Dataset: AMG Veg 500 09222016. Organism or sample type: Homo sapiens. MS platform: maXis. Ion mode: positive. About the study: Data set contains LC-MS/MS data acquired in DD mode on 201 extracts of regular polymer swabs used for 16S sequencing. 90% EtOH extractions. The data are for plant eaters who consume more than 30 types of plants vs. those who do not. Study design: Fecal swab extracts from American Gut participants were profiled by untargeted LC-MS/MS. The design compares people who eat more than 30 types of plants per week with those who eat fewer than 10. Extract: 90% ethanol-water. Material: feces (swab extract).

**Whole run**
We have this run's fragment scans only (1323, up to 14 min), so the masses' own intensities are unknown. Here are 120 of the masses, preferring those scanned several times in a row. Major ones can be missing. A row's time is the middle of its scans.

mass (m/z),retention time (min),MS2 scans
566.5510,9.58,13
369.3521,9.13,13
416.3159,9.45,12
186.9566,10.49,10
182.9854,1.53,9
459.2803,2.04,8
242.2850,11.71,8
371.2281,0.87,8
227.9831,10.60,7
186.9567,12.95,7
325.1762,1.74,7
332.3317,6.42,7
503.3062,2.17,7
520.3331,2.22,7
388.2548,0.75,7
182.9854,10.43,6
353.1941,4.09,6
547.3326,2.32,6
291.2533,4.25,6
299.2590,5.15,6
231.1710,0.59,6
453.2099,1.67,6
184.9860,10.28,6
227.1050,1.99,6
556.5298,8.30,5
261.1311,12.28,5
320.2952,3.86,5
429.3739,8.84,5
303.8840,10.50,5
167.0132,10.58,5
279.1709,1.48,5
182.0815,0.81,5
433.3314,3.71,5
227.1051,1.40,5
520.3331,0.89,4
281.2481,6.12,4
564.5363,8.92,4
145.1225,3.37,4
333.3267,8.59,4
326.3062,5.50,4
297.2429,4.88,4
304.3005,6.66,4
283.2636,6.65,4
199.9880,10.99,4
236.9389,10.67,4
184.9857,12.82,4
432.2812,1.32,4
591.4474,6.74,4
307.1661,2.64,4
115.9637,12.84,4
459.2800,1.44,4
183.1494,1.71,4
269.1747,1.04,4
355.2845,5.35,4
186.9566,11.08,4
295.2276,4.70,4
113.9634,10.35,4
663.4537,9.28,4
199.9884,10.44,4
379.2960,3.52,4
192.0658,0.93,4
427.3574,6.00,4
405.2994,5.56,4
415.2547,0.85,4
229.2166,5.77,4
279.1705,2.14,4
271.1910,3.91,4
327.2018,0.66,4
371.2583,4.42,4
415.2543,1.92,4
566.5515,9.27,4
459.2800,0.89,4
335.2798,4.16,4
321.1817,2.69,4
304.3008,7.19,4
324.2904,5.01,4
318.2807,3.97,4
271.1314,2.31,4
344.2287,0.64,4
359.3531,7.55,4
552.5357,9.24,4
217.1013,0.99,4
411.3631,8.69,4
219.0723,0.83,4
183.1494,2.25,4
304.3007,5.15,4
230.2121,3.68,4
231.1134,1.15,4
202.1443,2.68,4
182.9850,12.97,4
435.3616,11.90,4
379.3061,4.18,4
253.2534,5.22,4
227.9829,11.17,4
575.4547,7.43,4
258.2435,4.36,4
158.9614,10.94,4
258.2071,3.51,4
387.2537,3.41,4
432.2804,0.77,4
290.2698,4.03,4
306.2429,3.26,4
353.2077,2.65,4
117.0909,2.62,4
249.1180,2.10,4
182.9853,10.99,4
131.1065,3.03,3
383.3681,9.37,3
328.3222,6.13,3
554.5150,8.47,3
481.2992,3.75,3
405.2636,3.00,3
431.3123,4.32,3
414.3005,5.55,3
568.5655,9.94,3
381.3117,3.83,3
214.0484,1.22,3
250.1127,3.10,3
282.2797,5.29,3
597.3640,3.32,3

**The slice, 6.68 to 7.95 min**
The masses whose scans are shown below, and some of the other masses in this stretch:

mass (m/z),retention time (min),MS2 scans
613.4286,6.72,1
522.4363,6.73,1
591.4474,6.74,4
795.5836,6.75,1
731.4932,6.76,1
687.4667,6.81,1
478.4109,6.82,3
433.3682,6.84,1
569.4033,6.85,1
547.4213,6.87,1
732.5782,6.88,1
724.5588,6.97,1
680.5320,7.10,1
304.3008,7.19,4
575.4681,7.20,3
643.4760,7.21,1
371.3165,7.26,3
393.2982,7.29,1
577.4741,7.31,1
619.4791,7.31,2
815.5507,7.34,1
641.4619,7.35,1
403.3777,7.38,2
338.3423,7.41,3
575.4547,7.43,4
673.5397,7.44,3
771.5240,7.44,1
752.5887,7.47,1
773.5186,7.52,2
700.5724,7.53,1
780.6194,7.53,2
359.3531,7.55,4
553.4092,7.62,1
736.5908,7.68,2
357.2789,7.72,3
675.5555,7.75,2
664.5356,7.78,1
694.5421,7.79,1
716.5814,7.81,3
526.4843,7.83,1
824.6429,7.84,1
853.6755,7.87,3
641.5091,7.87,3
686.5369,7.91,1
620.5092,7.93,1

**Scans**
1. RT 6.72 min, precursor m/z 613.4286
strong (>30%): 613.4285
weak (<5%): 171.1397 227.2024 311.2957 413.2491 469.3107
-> Ion formula probably C32H62NaO9+. Another ion of the same compound would help confirm this.

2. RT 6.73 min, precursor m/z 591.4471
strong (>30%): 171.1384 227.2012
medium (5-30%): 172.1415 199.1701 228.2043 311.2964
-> Likely CCCCCCCCCCCC(=O)OCCOCCOCCOCCOCCOCCOC(=O)CCCCCCC or a close isomer (C32H62O9, [M+H]+). (p = 0.73).
Assigned peaks:
- 171.1384 C10H19O2+
- 199.1701 C12H23O2+
- 227.2012 C14H27O2+

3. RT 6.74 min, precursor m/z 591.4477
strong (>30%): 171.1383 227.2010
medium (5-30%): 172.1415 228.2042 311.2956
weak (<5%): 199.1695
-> Likely CCCCCCCCCCCC(=O)OCCOCCOCCOCCOCCOCCOC(=O)CCCCCCC or a close isomer (C32H62O9, [M+H]+). (p = 0.73).
Assigned peaks:
- 171.1383 C10H19O2+
- 227.2010 C14H27O2+
- 311.2956 C20H39O2+

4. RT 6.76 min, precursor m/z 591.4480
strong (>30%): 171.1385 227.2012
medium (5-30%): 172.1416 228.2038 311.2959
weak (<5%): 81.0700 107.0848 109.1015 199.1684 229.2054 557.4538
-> Likely CCCCCCCCCCCC(=O)OCCOCCOCCOCCOCCOCCOC(=O)CCCCCCC or a close isomer (C32H62O9, [M+H]+). (p = 0.72).
Assigned peaks:
- 109.1015 C8H13+
- 171.1385 C10H19O2+
- 199.1684 C12H23O2+
- 227.2012 C14H27O2+

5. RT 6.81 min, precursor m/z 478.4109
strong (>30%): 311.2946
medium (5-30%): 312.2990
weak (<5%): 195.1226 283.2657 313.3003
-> Ion formula C26H56NO6+; adduct and structure open. Some main peaks are unassigned, so the spectrum may be mixed.

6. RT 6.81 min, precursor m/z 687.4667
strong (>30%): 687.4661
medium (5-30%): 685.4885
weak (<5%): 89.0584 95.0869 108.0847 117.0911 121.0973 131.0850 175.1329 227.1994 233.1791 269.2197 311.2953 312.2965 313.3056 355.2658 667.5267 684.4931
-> Low-mass fragments fit 131.0850 C10H11+, 121.0973 C4H13N2O2+, 117.0911 C6H13O2+.

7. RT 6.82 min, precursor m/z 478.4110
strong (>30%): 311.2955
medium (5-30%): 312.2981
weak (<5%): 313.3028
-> Ion formula C26H56NO6+; adduct and structure open. Some main peaks are unassigned, so the spectrum may be mixed.

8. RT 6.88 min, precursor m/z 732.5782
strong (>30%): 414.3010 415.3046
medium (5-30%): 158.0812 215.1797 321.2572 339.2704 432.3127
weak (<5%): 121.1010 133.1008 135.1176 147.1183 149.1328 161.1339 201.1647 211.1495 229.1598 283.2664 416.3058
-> Ion C44H78NO7+, likely [M+H]+ of C44H77NO7; structure open. (p = 0.87).
Assigned peaks:
- 158.0812 C7H12NO3+
- 215.1797 C16H23+
- 321.2572 C24H33+
- 414.3010 C26H40NO3+
Structure candidates for C44H77NO7 [M+H]+, most likely first:
- CCCCCCC(O)CCCCCCCCCCC(=O)OC1CCC2(C)C(CCC3C2CC(O)C2(C)C(C(C)CCC(=O)NCC(=O)O)CCC32)C1 (in silico): 0.17
- CCCCCCCCCCCCCCCC(O)CC(=O)OC1CCC2(C)C(CCC3C2CC(O)C2(C)C(C(C)CCC(=O)NCC(=O)O)CCC32)C1 (in silico): 0.04
- other: 0.79

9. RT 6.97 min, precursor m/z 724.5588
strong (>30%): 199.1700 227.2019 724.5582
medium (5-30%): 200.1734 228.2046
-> Ion formula C38H78NO11+; adduct and structure open. This scan alone may not settle the call.

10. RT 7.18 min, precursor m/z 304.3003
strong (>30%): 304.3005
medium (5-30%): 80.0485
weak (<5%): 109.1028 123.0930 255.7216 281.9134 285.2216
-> Likely Cetylpyridinium, CCCCCCCCCCCCCCCC[n+]1ccccc1 or a close isomer (C21H38N, [M]+). (p = 0.89). Likely class: Pyridines and derivatives. This scan alone may not settle the call.
Assigned peaks:
- 80.0485 C5H6N+
- 304.3005 C21H38N+ (precursor)

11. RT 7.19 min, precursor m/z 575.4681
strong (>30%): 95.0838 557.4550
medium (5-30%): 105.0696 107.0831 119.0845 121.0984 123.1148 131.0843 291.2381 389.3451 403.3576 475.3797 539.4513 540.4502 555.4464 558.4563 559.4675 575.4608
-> Ion formula probably C36H63O5+.

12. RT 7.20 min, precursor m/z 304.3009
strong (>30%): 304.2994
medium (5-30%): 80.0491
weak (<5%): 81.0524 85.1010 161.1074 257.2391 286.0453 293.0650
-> Ion formula probably C21H38N+. This scan alone may not settle the call. (p = 0.76).
Assigned peaks:
- 80.0491 C5H6N+
- 85.1010 C6H13+
- 304.2994 C21H38N+ (precursor)

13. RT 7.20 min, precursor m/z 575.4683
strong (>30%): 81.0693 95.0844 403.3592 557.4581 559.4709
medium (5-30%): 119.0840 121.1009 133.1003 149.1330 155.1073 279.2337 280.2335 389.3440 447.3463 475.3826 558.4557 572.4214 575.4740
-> Ion formula probably C36H63O5+.

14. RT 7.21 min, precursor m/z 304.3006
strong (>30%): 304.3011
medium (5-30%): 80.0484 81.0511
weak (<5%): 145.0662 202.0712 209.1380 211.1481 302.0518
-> Ion formula probably C21H38N+. (p = 0.68). Likely class: Pyridines and derivatives.
Assigned peaks:
- 80.0484 C5H6N+
- 304.3011 C21H38N+ (precursor)

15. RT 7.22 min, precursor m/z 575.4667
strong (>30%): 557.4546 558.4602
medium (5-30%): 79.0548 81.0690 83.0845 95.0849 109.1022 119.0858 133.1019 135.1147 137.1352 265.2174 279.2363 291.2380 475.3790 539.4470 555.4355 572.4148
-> Ion formula probably C36H63O5+. (p = 0.80).
Assigned peaks:
- 79.0548 C6H7+
- 81.0690 C6H9+
- 83.0845 C6H11+
- 95.0849 C7H11+
- 119.0858 C9H11+
- 133.1019 C10H13+
- 475.3790 C30H51O4+
- 539.4470 C36H59O3+ loss of 2 H2O
- 557.4546 C36H61O4+ loss of H2O

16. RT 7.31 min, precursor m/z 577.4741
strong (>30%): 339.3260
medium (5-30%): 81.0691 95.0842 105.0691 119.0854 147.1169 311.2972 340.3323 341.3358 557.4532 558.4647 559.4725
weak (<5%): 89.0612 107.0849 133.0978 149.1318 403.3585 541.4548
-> Low-mass fragments fit 147.1169 C11H15+, 119.0854 C9H11+, 105.0691 C8H9+, 81.0691 C6H9+. Ranked ion formulas (unconfirmed): C38H61N2O2+ 0.25.

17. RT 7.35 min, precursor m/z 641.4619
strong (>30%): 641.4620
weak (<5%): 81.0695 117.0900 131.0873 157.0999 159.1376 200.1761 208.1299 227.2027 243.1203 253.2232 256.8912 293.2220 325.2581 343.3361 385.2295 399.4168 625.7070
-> Ion formula probably C34H66NaO9+. This scan alone may not settle the call.

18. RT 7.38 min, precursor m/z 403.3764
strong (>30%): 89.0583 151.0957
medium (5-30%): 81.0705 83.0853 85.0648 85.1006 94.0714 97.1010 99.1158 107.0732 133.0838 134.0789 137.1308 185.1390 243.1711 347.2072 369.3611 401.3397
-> Ion formula C24H51O4+; adduct and structure open. This scan alone may not settle the call.

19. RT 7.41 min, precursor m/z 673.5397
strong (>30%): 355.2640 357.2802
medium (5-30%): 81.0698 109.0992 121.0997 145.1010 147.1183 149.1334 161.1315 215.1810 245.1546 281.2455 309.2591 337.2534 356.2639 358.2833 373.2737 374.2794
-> Tentatively CCCCCCCCC=CCCCCCCCC(=O)OC1CCC2(C)C(C1)CC(O)C1C2CC(O)C2(C)C(C(C)CCC(=O)O)CCC12 or a related isomer (C42H72O6, [M+H]+). (p = 0.69). Likely class: Steroids and steroid derivatives.
Assigned peaks:
- 81.0698 C6H9+
- 145.1010 C11H13+
- 161.1315 C12H17+
- 337.2534 C24H33O+
- 355.2640 C24H35O2+
- 357.2802 C24H37O2+
- 373.2737 C24H37O3+

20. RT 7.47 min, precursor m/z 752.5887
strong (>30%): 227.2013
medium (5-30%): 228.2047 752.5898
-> Tentatively CCCCCCCCCCCC(=O)OCCOCCOCCOCCOCCOCCOCCOCCOC(=O)CCCCCCCCCCC or a related isomer (C40H78O11, [M+NH4]+). (p = 0.68).
Assigned peaks:
- 227.2013 C14H27O2+
- 752.5898 C40H82NO11+ (precursor)

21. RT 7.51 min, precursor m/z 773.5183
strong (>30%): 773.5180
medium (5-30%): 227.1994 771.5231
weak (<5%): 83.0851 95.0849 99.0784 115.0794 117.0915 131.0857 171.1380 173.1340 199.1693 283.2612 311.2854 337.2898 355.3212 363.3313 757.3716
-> Elutes with scan 20, and the two masses fit one molecule, C40H78O11, as [M+NH4]+ there and [M+K]+ here. Without that clue: Low-mass fragments fit 171.1380 C10H19O2+, 131.0857 C10H11+, 117.0915 C6H13O2+, 95.0849 C7H11+, 83.0851 C6H11+.

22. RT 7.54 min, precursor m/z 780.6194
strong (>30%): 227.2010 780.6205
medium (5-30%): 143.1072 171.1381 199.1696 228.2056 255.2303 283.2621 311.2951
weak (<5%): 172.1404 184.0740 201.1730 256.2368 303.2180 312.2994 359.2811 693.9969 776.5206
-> Ion formula probably C42H86NO11+. (p = 0.57).
Assigned peaks:
- 143.1072 C8H15O2+
- 171.1381 C10H19O2+
- 199.1696 C12H23O2+
- 227.2010 C14H27O2+
- 283.2621 C18H35O2+
- 311.2951 C20H39O2+
- 780.6205 C42H86NO11+ (precursor)
Structure candidates for C42H82O11 [M+NH4]+, most likely first:
- CCCCCCCCCCCCCC(=O)OCCOCCOCCOCCOCCOCCOCCOCCOC(=O)CCCCCCCCCCC (in silico): 0.14
- other: 0.86

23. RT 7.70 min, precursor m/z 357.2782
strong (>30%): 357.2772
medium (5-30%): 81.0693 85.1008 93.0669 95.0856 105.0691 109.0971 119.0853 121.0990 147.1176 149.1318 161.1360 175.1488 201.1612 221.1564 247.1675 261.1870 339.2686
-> Ion formula probably C24H37O2+. May be an in-source fragment.

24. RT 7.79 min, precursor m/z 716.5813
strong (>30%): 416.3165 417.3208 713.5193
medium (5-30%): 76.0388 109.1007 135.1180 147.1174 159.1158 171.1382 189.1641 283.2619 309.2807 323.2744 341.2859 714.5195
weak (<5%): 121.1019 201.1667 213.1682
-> Ion C44H78NO6+, likely [M+H]+ of C44H77NO6; structure open.

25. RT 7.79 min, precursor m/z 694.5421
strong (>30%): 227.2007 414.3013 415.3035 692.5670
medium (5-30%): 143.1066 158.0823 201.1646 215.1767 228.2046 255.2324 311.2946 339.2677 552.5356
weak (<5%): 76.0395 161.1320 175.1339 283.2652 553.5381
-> Tentatively CCCCCC=CCC=CCCCCCCCC(=O)OC1CCC2(C)C(CCC3C2CC(O)C2(C)C(C(C)CCC(=O)NCC(=O)O)CCC32)C1 or a related isomer (C44H73NO6, [M+H-H2O]+). (p = 0.58).
Assigned peaks:
- 143.1066 C8H15O2+
- 201.1646 C15H21+
- 227.2007 C14H27O2+
- 255.2324 C16H31O2+
- 311.2946 C20H39O2+
- 339.2677 C24H35O+
- 414.3013 C26H40NO3+

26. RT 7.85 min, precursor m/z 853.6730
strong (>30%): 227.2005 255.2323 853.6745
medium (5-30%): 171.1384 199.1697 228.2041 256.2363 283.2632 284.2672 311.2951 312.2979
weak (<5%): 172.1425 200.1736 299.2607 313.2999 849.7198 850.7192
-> Ion formula probably C48H94NaO10+. Another ion of the same compound would help confirm this. (p = 0.71).
Assigned peaks:
- 171.1384 C10H19O2+
- 199.1697 C12H23O2+
- 227.2005 C14H27O2+
- 255.2323 C16H31O2+
- 283.2632 C18H35O2+
- 311.2951 C20H39O2+
- 853.6745 C48H94NaO10+ (precursor)

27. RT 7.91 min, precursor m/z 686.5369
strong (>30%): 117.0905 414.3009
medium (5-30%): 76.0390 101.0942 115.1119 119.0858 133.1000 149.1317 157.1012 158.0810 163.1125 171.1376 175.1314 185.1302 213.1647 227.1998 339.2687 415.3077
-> Ion formula probably C42H72NO6+. (p = 0.57).
Assigned peaks:
- 76.0390 C2H6NO2+
- 115.1119 C7H15O+
- 117.0905 C6H13O2+
- 119.0858 C9H11+
- 149.1317 C11H17+
- 157.1012 C12H13+
- 158.0810 C7H12NO3+
- 163.1125 C11H15O+
- 171.1376 C10H19O2+
- 227.1998 C14H27O2+
- 339.2687 C24H35O+
- 414.3009 C26H40NO3+
- 415.3077 C26H41NO3+•
Structure candidates for C42H71NO6 [M+H]+, most likely first:
- CCCCCCC=CCCCCCCCC(=O)OC1CCC2(C)C(CCC3C2CC(O)C2(C)C(C(C)CCC(=O)NCC(=O)O)CCC32)C1: 0.15
- other: 0.85

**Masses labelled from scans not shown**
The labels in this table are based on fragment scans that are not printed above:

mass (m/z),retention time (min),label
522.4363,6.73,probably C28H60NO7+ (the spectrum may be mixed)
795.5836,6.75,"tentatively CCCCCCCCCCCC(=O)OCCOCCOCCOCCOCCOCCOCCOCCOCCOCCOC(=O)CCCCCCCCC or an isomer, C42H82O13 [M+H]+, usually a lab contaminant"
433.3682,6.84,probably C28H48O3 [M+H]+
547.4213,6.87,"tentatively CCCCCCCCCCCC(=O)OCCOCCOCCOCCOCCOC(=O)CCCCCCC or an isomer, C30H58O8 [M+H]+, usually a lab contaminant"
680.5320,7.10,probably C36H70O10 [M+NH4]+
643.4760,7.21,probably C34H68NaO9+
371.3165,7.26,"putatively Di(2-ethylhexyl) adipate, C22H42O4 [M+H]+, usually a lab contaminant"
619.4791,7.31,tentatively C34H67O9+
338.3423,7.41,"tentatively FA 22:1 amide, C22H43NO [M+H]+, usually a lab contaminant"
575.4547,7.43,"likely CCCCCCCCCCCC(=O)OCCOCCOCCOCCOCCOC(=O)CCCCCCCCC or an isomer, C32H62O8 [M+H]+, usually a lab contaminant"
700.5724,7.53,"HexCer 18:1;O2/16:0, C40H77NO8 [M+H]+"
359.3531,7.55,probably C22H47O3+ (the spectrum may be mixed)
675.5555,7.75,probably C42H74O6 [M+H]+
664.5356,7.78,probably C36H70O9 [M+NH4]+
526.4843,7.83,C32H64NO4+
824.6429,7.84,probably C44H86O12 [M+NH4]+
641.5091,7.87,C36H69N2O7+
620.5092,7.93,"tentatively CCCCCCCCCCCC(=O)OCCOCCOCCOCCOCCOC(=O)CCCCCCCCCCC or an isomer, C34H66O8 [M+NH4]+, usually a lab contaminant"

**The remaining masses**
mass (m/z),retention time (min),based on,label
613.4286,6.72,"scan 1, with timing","probably [M+Na]+ of the molecule that gives 591.4474 (C32H62O9), usually a lab contaminant"
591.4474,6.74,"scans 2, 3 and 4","likely CCCCCCCCCCCC(=O)OCCOCCOCCOCCOCCOCCOC(=O)CCCCCCC or an isomer, C32H62O9 [M+H]+, usually a lab contaminant"
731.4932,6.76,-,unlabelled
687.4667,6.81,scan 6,unlabelled
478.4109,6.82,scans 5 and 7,probably C26H56NO6+ (the spectrum may be mixed)
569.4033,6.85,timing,"probably [M+Na]+ of the molecule that gives 547.4213 (tentatively CCCCCCCCCCCC(=O)OCCOCCOCCOCCOCCOC(=O)CCCCCCC or an isomer), usually a lab contaminant"
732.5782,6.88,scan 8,probably C44H77NO7 [M+H]+
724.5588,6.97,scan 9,probably C38H78NO11+
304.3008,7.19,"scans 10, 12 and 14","likely Cetylpyridinium or an isomer, C21H38N [M]+, usually a lab contaminant"
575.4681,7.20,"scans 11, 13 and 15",tentatively C36H63O5+
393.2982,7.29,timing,"probably [M+Na]+ of the molecule that gives 371.3165 (putatively Di(2-ethylhexyl) adipate), usually a lab contaminant"
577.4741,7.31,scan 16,unlabelled
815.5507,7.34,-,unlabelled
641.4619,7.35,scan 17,tentatively C34H66NaO9+
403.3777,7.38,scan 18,probably C24H51O4+
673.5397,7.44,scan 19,"tentatively CCCCCCCCC=CCCCCCCCC(=O)OC1CCC2(C)C(C1)CC(O)C1C2CC(O)C2(C)C(C(C)CCC(=O)O)CCC12 or an isomer, C42H72O6 [M+H]+"
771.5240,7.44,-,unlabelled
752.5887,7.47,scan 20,"tentatively CCCCCCCCCCCC(=O)OCCOCCOCCOCCOCCOCCOCCOCCOC(=O)CCCCCCCCCCC or an isomer, C40H78O11 [M+NH4]+, usually a lab contaminant"
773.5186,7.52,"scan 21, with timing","probably [M+K]+ of the molecule that gives 752.5887 (C40H78O11), usually a lab contaminant"
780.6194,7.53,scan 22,tentatively C42H86NO11+
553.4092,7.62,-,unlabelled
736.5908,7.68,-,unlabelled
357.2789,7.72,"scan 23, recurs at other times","tentatively C24H37O2+ (perhaps background, or a peak's tail)"
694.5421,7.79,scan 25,"tentatively CCCCCC=CCC=CCCCCCCCC(=O)OC1CCC2(C)C(CCC3C2CC(O)C2(C)C(C(C)CCC(=O)NCC(=O)O)CCC32)C1 or an isomer, C44H73NO6 [M+H-H2O]+"
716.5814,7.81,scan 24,probably C44H77NO6 [M+H]+
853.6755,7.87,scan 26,tentatively C48H94NaO10+
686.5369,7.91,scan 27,tentatively C42H72NO6+

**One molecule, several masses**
- At 6.74 min, 2 masses probably come from one molecule, likely CCCCCCCCCCCC(=O)OCCOCCOCCOCCOCCOCCOC(=O)CCCCCCC or an isomer (C32H62O9), usually a lab contaminant: 591.4474 [M+H]+ and 613.4286 [M+Na]+.
- At 6.87 min, 2 masses probably come from one molecule, tentatively CCCCCCCCCCCC(=O)OCCOCCOCCOCCOCCOC(=O)CCCCCCC or an isomer (C30H58O8), usually a lab contaminant: 547.4213 [M+H]+ and 569.4033 [M+Na]+.
- At 7.26 min, 2 masses probably come from one molecule, putatively Di(2-ethylhexyl) adipate (C22H42O4), usually a lab contaminant: 371.3165 [M+H]+ and 393.2982 [M+Na]+.
- At 7.47 min, 2 masses probably come from one molecule, tentatively CCCCCCCCCCCC(=O)OCCOCCOCCOCCOCCOCCOCCOCCOC(=O)CCCCCCCCCCC or an isomer (C40H78O11), usually a lab contaminant: 752.5887 [M+NH4]+ and 773.5186 [M+K]+.